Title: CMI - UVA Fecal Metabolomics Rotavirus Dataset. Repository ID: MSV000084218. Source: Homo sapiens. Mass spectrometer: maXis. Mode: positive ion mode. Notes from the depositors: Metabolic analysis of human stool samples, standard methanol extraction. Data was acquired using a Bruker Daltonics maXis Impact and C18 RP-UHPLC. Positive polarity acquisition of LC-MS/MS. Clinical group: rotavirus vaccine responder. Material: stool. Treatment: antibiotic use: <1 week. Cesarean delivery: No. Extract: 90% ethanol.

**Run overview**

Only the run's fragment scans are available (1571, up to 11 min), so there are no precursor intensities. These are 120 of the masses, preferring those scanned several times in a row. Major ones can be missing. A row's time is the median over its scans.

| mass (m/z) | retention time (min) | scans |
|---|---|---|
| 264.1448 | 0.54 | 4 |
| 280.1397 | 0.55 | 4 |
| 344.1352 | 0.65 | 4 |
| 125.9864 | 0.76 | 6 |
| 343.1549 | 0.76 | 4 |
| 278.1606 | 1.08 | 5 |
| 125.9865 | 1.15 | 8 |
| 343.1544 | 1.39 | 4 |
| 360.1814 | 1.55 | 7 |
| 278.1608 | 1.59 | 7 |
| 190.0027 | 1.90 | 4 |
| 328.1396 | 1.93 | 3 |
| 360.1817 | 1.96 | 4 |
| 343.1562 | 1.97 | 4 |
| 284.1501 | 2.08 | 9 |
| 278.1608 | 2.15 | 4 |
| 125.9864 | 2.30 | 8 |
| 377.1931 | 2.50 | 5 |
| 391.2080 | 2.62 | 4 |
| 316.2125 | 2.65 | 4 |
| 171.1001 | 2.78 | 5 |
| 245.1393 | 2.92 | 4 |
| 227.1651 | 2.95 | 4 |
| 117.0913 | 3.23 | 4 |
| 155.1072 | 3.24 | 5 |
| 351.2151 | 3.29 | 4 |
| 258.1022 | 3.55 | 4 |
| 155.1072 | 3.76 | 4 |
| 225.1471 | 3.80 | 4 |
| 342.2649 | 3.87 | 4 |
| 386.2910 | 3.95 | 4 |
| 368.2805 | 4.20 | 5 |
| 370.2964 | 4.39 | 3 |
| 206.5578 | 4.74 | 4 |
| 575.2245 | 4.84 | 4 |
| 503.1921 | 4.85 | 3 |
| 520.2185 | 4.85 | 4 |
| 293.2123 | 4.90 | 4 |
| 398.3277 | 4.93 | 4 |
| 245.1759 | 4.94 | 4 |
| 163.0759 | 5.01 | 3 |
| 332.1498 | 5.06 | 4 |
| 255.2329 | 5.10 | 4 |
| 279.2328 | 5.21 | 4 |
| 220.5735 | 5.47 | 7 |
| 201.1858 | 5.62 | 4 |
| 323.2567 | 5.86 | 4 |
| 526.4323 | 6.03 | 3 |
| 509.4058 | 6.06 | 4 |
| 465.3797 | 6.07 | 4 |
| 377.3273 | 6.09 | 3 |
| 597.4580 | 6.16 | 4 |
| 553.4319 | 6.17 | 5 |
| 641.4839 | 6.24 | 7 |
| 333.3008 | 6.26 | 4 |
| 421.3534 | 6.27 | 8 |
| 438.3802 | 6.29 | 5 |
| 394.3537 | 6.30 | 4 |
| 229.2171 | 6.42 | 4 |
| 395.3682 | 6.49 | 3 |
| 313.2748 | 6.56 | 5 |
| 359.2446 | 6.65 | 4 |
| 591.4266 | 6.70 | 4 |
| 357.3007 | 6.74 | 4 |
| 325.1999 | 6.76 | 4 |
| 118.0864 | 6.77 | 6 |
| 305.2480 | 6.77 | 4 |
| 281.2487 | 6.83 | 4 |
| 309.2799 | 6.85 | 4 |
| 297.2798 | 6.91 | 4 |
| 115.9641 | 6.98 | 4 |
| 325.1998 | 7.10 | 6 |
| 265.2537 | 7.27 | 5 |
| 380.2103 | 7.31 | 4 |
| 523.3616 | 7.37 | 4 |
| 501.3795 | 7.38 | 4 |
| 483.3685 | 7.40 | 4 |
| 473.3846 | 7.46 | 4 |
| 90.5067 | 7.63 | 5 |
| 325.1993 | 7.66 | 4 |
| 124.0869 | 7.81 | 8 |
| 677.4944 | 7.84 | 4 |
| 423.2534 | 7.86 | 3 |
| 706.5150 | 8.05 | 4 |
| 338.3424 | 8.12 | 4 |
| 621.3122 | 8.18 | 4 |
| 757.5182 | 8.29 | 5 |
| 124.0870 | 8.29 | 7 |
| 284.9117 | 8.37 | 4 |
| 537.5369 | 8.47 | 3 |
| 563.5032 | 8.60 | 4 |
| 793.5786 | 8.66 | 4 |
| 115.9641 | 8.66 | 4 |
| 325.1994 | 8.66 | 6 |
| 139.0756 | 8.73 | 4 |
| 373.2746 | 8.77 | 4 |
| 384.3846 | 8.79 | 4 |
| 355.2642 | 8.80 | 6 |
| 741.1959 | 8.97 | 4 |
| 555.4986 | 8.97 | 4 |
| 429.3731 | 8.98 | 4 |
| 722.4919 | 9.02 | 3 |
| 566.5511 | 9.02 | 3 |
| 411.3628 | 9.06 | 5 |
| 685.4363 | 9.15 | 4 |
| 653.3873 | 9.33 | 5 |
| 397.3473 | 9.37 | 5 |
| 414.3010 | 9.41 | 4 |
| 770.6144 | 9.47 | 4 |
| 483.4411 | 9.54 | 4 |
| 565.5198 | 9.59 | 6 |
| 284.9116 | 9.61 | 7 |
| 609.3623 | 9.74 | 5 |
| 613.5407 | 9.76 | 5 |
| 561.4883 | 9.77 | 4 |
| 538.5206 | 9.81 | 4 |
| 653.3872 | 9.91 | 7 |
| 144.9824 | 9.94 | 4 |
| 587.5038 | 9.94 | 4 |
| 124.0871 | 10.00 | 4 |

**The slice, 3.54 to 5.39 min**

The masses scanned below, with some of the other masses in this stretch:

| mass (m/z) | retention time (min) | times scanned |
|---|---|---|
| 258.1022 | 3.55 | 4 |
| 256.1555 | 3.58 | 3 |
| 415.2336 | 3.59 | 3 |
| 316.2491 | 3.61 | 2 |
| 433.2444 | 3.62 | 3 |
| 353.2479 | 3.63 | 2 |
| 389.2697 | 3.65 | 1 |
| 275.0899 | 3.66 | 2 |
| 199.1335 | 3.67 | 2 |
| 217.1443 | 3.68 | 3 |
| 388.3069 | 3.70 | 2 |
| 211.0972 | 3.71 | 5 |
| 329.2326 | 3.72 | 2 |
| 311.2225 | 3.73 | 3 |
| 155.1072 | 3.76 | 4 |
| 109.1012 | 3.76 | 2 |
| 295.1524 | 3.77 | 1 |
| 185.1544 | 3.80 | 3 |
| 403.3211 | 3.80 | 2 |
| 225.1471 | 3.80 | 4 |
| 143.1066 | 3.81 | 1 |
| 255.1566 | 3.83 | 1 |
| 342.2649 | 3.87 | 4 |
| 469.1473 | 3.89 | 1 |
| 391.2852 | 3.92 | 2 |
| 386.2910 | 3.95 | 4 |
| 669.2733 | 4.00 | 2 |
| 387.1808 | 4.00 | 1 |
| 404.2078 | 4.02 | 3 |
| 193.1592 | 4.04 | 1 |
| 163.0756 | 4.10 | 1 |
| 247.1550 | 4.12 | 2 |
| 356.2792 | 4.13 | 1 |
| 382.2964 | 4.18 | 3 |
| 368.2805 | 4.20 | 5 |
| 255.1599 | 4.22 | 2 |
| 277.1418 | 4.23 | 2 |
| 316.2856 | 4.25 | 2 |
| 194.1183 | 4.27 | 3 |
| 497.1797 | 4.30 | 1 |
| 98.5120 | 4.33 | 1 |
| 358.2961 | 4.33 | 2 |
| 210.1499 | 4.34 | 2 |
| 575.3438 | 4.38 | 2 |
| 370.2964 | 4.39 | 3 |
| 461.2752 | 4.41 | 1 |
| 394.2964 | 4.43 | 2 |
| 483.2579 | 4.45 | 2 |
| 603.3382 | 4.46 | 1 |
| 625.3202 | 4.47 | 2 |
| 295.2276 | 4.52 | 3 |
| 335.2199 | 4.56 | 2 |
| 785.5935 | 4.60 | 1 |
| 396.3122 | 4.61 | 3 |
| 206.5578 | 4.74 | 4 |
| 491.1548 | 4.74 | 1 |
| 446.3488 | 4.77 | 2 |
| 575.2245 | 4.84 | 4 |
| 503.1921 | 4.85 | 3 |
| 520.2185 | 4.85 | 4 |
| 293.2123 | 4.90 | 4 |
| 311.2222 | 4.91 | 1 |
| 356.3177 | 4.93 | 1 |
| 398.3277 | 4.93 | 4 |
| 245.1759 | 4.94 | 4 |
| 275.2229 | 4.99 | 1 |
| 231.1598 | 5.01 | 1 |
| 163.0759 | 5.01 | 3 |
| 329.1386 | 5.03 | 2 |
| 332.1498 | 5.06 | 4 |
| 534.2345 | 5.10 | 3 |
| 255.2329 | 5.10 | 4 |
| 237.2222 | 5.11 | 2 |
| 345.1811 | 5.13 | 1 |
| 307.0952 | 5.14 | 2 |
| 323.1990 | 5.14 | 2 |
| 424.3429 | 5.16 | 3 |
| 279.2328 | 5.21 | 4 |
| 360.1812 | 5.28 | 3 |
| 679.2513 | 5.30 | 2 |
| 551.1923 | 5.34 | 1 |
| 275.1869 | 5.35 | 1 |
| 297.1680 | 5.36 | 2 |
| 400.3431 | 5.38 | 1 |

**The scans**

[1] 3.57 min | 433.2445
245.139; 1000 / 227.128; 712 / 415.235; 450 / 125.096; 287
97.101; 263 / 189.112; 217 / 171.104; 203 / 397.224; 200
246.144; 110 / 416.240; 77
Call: Ion formula probably C21H37O9+.

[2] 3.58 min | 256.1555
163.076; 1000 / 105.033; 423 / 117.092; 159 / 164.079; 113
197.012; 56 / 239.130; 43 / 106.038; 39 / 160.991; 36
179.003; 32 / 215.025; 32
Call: Fragments: 239.130 C13H19O4+, 163.076 C10H11O2+, 117.092 C6H13O2+, 105.033 C7H5O+. Likely formula C13H18O4 ([M+NH4]+, ion C13H22NO4+). Class: Benzene and substituted derivatives.
Candidates for C13H18O4 [M+NH4]+, with the chance of each:
28% 1-(2-hydroxypropoxy)propan-2-yl benzoate, CC(O)COCC(C)OC(=O)c1ccccc1
9% 1-(1-hydroxypropan-2-yloxy)propan-2-yl benzoate, CC(CO)OCC(C)OC(=O)c1ccccc1
7% 2-(2-hydroxypropoxy)propyl benzoate, CC(O)COC(C)COC(=O)c1ccccc1
3% 2-(1-hydroxypropan-2-yloxy)propyl benzoate, CC(CO)OC(C)COC(=O)c1ccccc1
53% other

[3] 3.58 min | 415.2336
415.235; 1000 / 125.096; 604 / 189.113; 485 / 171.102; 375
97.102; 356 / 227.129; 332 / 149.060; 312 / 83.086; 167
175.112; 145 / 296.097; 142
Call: Fragments: 227.129 C12H19O4+, 189.113 C9H17O4+, 171.102 C9H15O3+, 149.060 C9H9O2+, 125.096 C8H13O+, 97.102 C7H13+. Ion formula C21H35O8+; adduct and structure open.

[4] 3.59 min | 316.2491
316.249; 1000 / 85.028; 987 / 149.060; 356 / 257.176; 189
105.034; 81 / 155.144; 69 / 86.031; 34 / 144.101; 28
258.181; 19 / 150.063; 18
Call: Level 3: CAR 10:0 | C17H33NO4 | [M+H]+.

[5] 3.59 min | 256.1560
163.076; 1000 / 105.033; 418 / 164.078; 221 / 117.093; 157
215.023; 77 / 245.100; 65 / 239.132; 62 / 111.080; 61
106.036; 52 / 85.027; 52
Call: Fragment formulas: 163.076 C10H11O2+, 111.080 C7H11O+, 105.033 C7H5O+. Likely formula C13H18O4 ([M+NH4]+, ion C13H22NO4+).
Candidates for C13H18O4 [M+NH4]+, with the chance of each:
28% 1-(2-hydroxypropoxy)propan-2-yl benzoate, CC(O)COCC(C)OC(=O)c1ccccc1
9% 1-(1-hydroxypropan-2-yloxy)propan-2-yl benzoate, CC(CO)OCC(C)OC(=O)c1ccccc1
7% 2-(2-hydroxypropoxy)propyl benzoate, CC(O)COC(C)COC(=O)c1ccccc1
3% 2-(1-hydroxypropan-2-yloxy)propyl benzoate, CC(CO)OC(C)COC(=O)c1ccccc1
53% other

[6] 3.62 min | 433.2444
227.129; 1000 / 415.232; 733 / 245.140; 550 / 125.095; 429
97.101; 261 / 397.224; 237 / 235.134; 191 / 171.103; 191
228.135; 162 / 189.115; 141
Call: Fragments: 415.232 C21H35O8+, 227.129 C12H19O4+, 125.095 C8H13O+, 97.101 C7H13+. Ion formula probably C21H37O9+.

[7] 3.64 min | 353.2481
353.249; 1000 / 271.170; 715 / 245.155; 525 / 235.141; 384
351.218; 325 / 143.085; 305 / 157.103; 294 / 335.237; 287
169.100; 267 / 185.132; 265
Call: Assigned product ions: 271.170 C18H23O2+, 245.155 C16H21O2+, 143.085 C11H11+. Ion formula C24H33O2+; adduct and structure open.

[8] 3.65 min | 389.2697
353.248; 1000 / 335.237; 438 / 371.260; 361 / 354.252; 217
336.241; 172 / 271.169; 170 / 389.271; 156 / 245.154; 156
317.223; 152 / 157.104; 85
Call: Fragment formulas: 371.260 C24H35O3+, 353.248 C24H33O2+, 335.237 C24H31O+, 271.169 C18H23O2+, 245.154 C16H21O2+. Ion formula C24H37O4+; adduct and structure open. Class: Steroids and steroid derivatives.

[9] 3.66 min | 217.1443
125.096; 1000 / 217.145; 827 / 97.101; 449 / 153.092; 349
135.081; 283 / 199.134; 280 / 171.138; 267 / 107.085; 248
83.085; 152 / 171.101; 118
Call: Ion formula C11H21O4+; adduct and structure open.

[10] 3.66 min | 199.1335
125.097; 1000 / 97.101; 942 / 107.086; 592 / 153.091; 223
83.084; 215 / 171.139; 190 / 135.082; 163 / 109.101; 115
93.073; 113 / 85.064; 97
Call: Ion formula C11H19O3+; adduct and structure open.
Candidates for C11H20O4 [M+H-H2O]+, with the chance of each:
30% azelaic acid monoethyl ester, CCOC(=O)CCCCCCCC(=O)O
70% other

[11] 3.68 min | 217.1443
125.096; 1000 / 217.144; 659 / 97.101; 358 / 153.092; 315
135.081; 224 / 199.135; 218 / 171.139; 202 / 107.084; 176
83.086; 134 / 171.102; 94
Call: Fragment formulas: 153.092 C9H13O2+, 135.081 C9H11O+, 125.096 C8H13O+, 97.101 C7H13+. Ion formula C11H21O4+; adduct and structure open.

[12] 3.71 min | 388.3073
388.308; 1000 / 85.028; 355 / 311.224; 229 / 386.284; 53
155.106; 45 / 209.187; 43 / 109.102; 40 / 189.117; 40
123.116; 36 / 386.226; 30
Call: Ion formula C21H42NO5+; adduct and structure open.

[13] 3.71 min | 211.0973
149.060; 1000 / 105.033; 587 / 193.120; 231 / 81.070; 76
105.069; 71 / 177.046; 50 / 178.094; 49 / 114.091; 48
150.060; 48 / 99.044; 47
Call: Likely formula C11H14O4 ([M+H]+, ion C11H15O4+).
Candidates for C11H14O4 [M+H]+, with the chance of each:
38% 2-(2-Hydroxyethoxy)ethyl benzoate, O=C(OCCOCCO)c1ccccc1
8% 2-(methoxymethoxy)ethyl benzoate, COCOCCOC(=O)c1ccccc1
54% other

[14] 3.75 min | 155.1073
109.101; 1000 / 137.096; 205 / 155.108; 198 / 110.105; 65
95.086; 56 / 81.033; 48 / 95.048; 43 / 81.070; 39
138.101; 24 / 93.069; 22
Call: Fragments: 137.096 C9H13O+, 109.101 C8H13+, 95.086 C7H11+, 81.033 C5H5O+. Ion formula C9H15O2+; adduct and structure open.

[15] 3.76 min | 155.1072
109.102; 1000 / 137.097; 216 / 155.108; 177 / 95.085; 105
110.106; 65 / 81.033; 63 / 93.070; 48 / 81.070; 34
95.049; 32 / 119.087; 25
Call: Ion formula C9H15O2+; adduct and structure open.

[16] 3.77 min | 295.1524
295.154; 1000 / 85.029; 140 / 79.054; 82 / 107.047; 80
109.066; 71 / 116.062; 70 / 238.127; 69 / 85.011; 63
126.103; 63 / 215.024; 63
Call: Low-mass fragments fit 109.066 C7H9O+, 85.029 C4H5O2+, 79.054 C6H7+.

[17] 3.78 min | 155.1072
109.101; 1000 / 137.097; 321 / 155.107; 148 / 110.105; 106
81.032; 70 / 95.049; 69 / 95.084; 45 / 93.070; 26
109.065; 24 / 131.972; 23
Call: Ion formula C9H15O2+; adduct and structure open.

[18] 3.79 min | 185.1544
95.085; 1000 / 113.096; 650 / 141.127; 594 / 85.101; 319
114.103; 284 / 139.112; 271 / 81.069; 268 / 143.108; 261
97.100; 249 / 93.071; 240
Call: Precursor loses C3H6 to 143.108, C2H6O to 139.112. Likely formula C11H20O2 ([M+H]+, ion C11H21O2+).

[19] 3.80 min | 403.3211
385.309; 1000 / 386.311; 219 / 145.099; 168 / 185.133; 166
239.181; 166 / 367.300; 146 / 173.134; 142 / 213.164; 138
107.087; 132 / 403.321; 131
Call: Assigned ions: 385.309 C26H41O2+, 367.300 C26H39O+, 213.164 C16H21+, 185.133 C14H17+, 107.087 C8H11+. Ion formula C26H43O3+; adduct and structure open.

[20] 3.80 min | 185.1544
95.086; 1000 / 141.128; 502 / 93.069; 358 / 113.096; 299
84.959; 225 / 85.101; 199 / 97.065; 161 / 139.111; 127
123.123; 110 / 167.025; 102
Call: Likely formula C11H20O2 ([M+H]+, ion C11H21O2+).
Candidates for C11H20O2 [M+H]+, with the chance of each:
44% Ethyl 3-cyclohexylpropanoate, CCOC(=O)CCC1CCCCC1
5% 2,3,6-trimethyl-1,4-dioxaspiro[4.5]decane, CC1OC2(CCCCC2C)OC1C
51% other

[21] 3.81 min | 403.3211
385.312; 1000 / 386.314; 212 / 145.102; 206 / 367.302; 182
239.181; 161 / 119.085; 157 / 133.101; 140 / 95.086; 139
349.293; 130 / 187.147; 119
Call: Precursor loses H2O to 385.312. Tentatively CC(CCC(O)CCO)C1CCC2C3C(O)CC4CC(O)CCC4(C)C3CC(O)C12C or a related isomer (C26H46O5, [M+H-2H2O]+). Class: Steroids and steroid derivatives.

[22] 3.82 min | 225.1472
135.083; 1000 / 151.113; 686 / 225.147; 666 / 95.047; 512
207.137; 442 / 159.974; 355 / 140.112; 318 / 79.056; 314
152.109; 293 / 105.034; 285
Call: Precursor loses H2O to 207.137. Low-mass fragments fit 151.113 C10H15O+.

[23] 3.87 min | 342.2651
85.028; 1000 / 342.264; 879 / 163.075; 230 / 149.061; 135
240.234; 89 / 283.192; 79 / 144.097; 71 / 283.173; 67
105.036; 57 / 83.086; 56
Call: Fragments: 283.192 C16H27O4+, 163.075 C10H11O2+, 149.061 C9H9O2+, 85.028 C4H5O2+, 83.086 C6H11+. Ion formula C19H36NO4+; adduct and structure open. Class: Fatty Acyls.

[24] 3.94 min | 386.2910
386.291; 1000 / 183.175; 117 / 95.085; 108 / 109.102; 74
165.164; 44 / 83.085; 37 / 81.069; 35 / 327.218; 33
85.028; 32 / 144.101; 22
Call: Peaks explained: 183.175 C12H23O+, 95.085 C7H11+. Ion formula C21H40NO5+; adduct and structure open.

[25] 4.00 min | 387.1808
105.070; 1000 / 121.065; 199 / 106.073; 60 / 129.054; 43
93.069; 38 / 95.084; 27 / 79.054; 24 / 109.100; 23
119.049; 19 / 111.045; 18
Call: Tentatively Cc1ccc(C2OC3COC(c4ccc(C)cc4)OC3C(C(O)CO)O2)cc1 (C22H26O6, [M+H]+).
Candidates for C22H26O6 [M+H]+, with the chance of each:
50% Cc1ccc(C2OC3COC(c4ccc(C)cc4)OC3C(C(O)CO)O2)cc1
5% Cc1ccc(C2OCC(C3OC(c4ccc(C)cc4)OC3C(O)CO)O2)cc1
4% Cc1ccc(C2OCC(C(O)C(O)C3COC(c4ccc(C)cc4)O3)O2)cc1
41% other

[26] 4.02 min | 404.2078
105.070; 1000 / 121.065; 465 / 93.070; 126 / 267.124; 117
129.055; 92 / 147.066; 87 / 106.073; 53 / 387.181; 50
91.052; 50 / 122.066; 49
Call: Comes out with scan 25, and together they fit one molecule, C22H26O6, as [M+H]+ there and [M+NH4]+ here. The ion is then C22H30NO6+.
Candidates for C22H26O6 [M+NH4]+, with the chance of each:
47% Cc1ccc(C2OC3COC(c4ccc(C)cc4)OC3C(C(O)CO)O2)cc1
9% Cc1ccc(C2OCC(C(O)C(O)C3COC(c4ccc(C)cc4)O3)O2)cc1
4% Cc1ccccc1C1OC2COC(c3ccccc3C)OC2C(C(O)CO)O1
3% Cc1ccc(C2OCC(C3OC(c4ccc(C)cc4)OC3C(O)CO)O2)cc1
37% other

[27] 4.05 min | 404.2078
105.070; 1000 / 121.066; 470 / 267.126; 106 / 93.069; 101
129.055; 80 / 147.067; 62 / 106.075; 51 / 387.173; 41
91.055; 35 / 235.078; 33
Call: Appears at about the same time as scan 25, and the two masses fit one molecule, C22H26O6, as [M+H]+ there and [M+NH4]+ here. The ion is then C22H30NO6+.
Candidates for C22H26O6 [M+NH4]+, with the chance of each:
47% Cc1ccc(C2OC3COC(c4ccc(C)cc4)OC3C(C(O)CO)O2)cc1
9% Cc1ccc(C2OCC(C(O)C(O)C3COC(c4ccc(C)cc4)O3)O2)cc1
4% Cc1ccccc1C1OC2COC(c3ccccc3C)OC2C(C(O)CO)O1
3% Cc1ccc(C2OCC(C3OC(c4ccc(C)cc4)OC3C(O)CO)O2)cc1
37% other

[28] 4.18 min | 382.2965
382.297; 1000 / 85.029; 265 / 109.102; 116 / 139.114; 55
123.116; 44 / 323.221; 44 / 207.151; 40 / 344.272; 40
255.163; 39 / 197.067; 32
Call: Assigned ions: 323.221 C19H31O4+, 109.102 C8H13+, 85.029 C4H5O2+. [M+H]+ of CAR 15:2, C22H39NO4 (rule-based lipid annotation).

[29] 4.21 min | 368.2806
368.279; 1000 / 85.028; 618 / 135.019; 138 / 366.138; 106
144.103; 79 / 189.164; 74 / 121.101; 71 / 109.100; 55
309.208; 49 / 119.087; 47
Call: Fragments: 189.164 C14H21+, 144.103 C7H14NO2+, 121.101 C9H13+, 85.028 C4H5O2+. Lipid: CAR 14:2 (C21H37NO4, [M+H]+). The chain is known only by its carbons and double bonds.

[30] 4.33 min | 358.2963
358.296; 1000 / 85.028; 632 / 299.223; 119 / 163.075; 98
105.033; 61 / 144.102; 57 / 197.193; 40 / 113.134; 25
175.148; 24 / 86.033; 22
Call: Fragment formulas: 299.223 C17H31O4+, 163.075 C10H11O2+, 144.102 C7H14NO2+, 105.033 C7H5O+, 85.028 C4H5O2+. acylcarnitine; CAR 13:0; C20H39NO4; [M+H]+.

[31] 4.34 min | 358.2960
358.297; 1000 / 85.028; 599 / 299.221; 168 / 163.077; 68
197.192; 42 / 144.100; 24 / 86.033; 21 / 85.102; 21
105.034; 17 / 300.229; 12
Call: Fragments: 299.221 C17H31O4+, 85.028 C4H5O2+. Ion formula C20H40NO4+; adduct and structure open. Class: Fatty Acyls.

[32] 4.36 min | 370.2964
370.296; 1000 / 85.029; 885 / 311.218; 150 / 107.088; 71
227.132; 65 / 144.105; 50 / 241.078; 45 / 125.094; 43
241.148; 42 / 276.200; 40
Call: Ion formula C21H40NO4+; adduct and structure open.

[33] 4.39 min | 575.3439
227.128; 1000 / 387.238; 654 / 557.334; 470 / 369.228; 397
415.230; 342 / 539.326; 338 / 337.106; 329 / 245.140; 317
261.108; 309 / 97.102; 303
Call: Assigned ions: 557.334 C29H49O10+, 387.238 C20H35O7+, 369.228 C20H33O6+, 245.140 C12H21O5+, 227.128 C12H19O4+, 97.102 C7H13+. Likely formula C29H50O11 ([M+H]+, ion C29H51O11+).

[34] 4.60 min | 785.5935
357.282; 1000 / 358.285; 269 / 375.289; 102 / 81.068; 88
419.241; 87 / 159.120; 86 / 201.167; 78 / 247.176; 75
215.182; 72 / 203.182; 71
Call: Ion formula C48H81O8+; adduct and structure open.

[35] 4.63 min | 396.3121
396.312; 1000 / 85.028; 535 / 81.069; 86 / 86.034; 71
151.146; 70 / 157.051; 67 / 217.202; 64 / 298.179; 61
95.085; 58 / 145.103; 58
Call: Ion formula C23H42NO4+; adduct and structure open. Class: Fatty Acyls.

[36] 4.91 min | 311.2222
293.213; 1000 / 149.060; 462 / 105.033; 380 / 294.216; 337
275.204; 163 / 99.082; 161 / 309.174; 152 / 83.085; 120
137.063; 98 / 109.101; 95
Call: Likely formula C18H30O4 ([M+H]+, ion C18H31O4+).

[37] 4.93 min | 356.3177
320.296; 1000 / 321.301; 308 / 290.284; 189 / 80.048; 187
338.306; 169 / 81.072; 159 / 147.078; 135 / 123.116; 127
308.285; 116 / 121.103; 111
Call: Fragment formulas: 338.306 C21H40NO2+, 320.296 C21H38NO+, 290.284 C20H36N+, 123.116 C9H15+. Ion formula C21H42NO3+; adduct and structure open.

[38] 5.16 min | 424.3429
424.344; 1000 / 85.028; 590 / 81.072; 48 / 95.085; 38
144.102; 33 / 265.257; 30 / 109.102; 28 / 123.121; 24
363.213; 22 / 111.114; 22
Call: Fragments: 144.102 C7H14NO2+, 109.102 C8H13+, 85.028 C4H5O2+. Fragments are those of a acylcarnitine. Mass fits CAR 18:2, C25H45NO4, as [M+H]+.

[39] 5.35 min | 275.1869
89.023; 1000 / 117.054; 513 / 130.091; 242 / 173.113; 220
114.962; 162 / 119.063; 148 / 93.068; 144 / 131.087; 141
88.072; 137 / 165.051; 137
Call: Ion formula probably C14H27O5+. A better scan would help confirm this.

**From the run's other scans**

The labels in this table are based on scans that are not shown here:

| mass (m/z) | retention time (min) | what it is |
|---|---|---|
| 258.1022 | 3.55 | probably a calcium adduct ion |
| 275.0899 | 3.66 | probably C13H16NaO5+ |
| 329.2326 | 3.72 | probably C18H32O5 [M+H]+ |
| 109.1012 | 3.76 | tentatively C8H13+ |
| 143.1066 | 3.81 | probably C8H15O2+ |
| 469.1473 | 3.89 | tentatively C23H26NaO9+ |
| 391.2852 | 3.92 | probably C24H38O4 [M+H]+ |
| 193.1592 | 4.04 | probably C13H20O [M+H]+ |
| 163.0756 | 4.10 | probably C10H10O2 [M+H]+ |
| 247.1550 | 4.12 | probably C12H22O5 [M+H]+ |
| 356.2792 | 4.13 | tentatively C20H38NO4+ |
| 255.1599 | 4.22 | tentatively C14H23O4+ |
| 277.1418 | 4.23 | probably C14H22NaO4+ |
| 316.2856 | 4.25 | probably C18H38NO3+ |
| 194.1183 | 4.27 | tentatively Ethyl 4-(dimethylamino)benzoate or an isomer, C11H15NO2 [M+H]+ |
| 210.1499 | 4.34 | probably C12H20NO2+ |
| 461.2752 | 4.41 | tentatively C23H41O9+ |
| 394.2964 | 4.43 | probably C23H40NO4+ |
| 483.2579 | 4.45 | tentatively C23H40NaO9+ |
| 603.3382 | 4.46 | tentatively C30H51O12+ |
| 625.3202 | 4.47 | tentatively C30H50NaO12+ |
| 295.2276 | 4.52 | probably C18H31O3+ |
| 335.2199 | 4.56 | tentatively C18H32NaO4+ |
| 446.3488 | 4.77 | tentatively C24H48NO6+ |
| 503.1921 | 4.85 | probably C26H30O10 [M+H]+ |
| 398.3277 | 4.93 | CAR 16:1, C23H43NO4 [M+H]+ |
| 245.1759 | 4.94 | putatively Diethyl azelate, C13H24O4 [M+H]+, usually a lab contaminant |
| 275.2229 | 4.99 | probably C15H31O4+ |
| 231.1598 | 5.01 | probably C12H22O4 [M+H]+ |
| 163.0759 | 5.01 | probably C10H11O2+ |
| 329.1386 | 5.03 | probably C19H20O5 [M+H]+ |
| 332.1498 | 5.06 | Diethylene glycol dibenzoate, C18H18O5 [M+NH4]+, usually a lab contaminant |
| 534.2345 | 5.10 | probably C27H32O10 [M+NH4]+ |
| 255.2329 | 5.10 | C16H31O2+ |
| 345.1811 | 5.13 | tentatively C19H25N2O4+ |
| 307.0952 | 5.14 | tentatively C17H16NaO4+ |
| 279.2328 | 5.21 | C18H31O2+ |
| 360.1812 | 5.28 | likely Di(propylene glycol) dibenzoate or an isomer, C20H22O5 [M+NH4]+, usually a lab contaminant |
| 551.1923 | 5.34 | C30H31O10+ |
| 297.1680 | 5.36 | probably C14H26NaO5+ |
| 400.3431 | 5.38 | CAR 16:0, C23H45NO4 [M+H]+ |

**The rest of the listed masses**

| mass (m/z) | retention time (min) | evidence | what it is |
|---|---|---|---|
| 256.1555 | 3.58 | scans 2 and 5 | probably C13H18O4 [M+NH4]+ |
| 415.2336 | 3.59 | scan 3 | C21H35O8+ |
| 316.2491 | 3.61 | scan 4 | CAR 10:0, C17H33NO4 [M+H]+ |
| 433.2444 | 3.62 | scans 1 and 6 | tentatively C21H37O9+ |
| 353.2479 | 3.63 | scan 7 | C24H33O2+ |
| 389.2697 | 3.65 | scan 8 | C24H37O4+ |
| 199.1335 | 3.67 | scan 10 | C11H19O3+ |
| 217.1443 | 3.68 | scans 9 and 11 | C11H21O4+ |
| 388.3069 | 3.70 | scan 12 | C21H42NO5+ |
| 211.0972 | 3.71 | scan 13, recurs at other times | probably C11H14O4 [M+H]+ (perhaps background, or a peak's tail) |
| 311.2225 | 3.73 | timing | probably [M+H-H2O]+ of the molecule that gives 329.2326 (C18H32O5) |
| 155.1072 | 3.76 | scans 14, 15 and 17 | C9H15O2+ |
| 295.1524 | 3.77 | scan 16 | unknown |
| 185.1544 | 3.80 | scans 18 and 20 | probably C11H20O2 [M+H]+ |
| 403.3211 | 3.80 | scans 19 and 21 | tentatively CC(CCC(O)CCO)C1CCC2C3C(O)CC4CC(O)CCC4(C)C3CC(O)C12C or an isomer, C26H46O5 [M+H-2H2O]+ |
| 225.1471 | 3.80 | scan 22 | unknown |
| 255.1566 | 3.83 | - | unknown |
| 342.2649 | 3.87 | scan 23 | C19H36NO4+ |
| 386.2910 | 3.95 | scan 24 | C21H40NO5+ |
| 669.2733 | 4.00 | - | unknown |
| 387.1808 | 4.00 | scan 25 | tentatively Cc1ccc(C2OC3COC(c4ccc(C)cc4)OC3C(C(O)CO)O2)cc1, C22H26O6 [M+H]+ |
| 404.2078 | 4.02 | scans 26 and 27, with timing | probably [M+NH4]+ of the molecule that gives 387.1808 (C22H26O6) |
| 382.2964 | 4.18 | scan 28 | CAR 15:2, C22H39NO4 [M+H]+ |
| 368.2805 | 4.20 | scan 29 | CAR 14:2, C21H37NO4 [M+H]+ |
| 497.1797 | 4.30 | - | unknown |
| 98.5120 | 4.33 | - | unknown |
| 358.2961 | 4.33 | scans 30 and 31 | CAR 13:0, C20H39NO4 [M+H]+ |
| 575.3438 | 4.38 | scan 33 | probably C29H50O11 [M+H]+ |
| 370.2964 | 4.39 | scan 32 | C21H40NO4+ |
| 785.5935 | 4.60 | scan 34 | probably C48H81O8+ |
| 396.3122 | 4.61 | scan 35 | C23H42NO4+ |
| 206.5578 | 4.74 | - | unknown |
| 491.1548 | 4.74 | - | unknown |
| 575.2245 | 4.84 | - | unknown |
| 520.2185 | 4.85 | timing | probably [M+NH4]+ of the molecule that gives 503.1921 (C26H30O10) |
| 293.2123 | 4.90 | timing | probably [M+H-H2O]+ of the molecule that gives 311.2222 (C18H30O4) |
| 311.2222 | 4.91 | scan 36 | probably C18H30O4 [M+H]+ |
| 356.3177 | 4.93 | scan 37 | C21H42NO3+ |
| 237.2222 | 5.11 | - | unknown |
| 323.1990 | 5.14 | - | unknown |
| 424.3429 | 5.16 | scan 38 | CAR 18:2, C25H45NO4 [M+H]+ |
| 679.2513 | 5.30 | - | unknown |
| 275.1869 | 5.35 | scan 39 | tentatively C14H27O5+ |

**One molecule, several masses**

- At 3.72 min, 2 masses probably come from one molecule, C18H32O5: 329.2326 [M+H]+ and 311.2225 [M+H-H2O]+.
- At 4.00 min, 2 masses probably come from one molecule, tentatively Cc1ccc(C2OC3COC(c4ccc(C)cc4)OC3C(C(O)CO)O2)cc1 (C22H26O6): 387.1808 [M+H]+ and 404.2078 [M+NH4]+.
- At 4.85 min, 2 masses probably come from one molecule, C26H30O10: 503.1921 [M+H]+ and 520.2185 [M+NH4]+.
- At 4.91 min, 2 masses probably come from one molecule, C18H30O4: 311.2222 [M+H]+ and 293.2123 [M+H-H2O]+.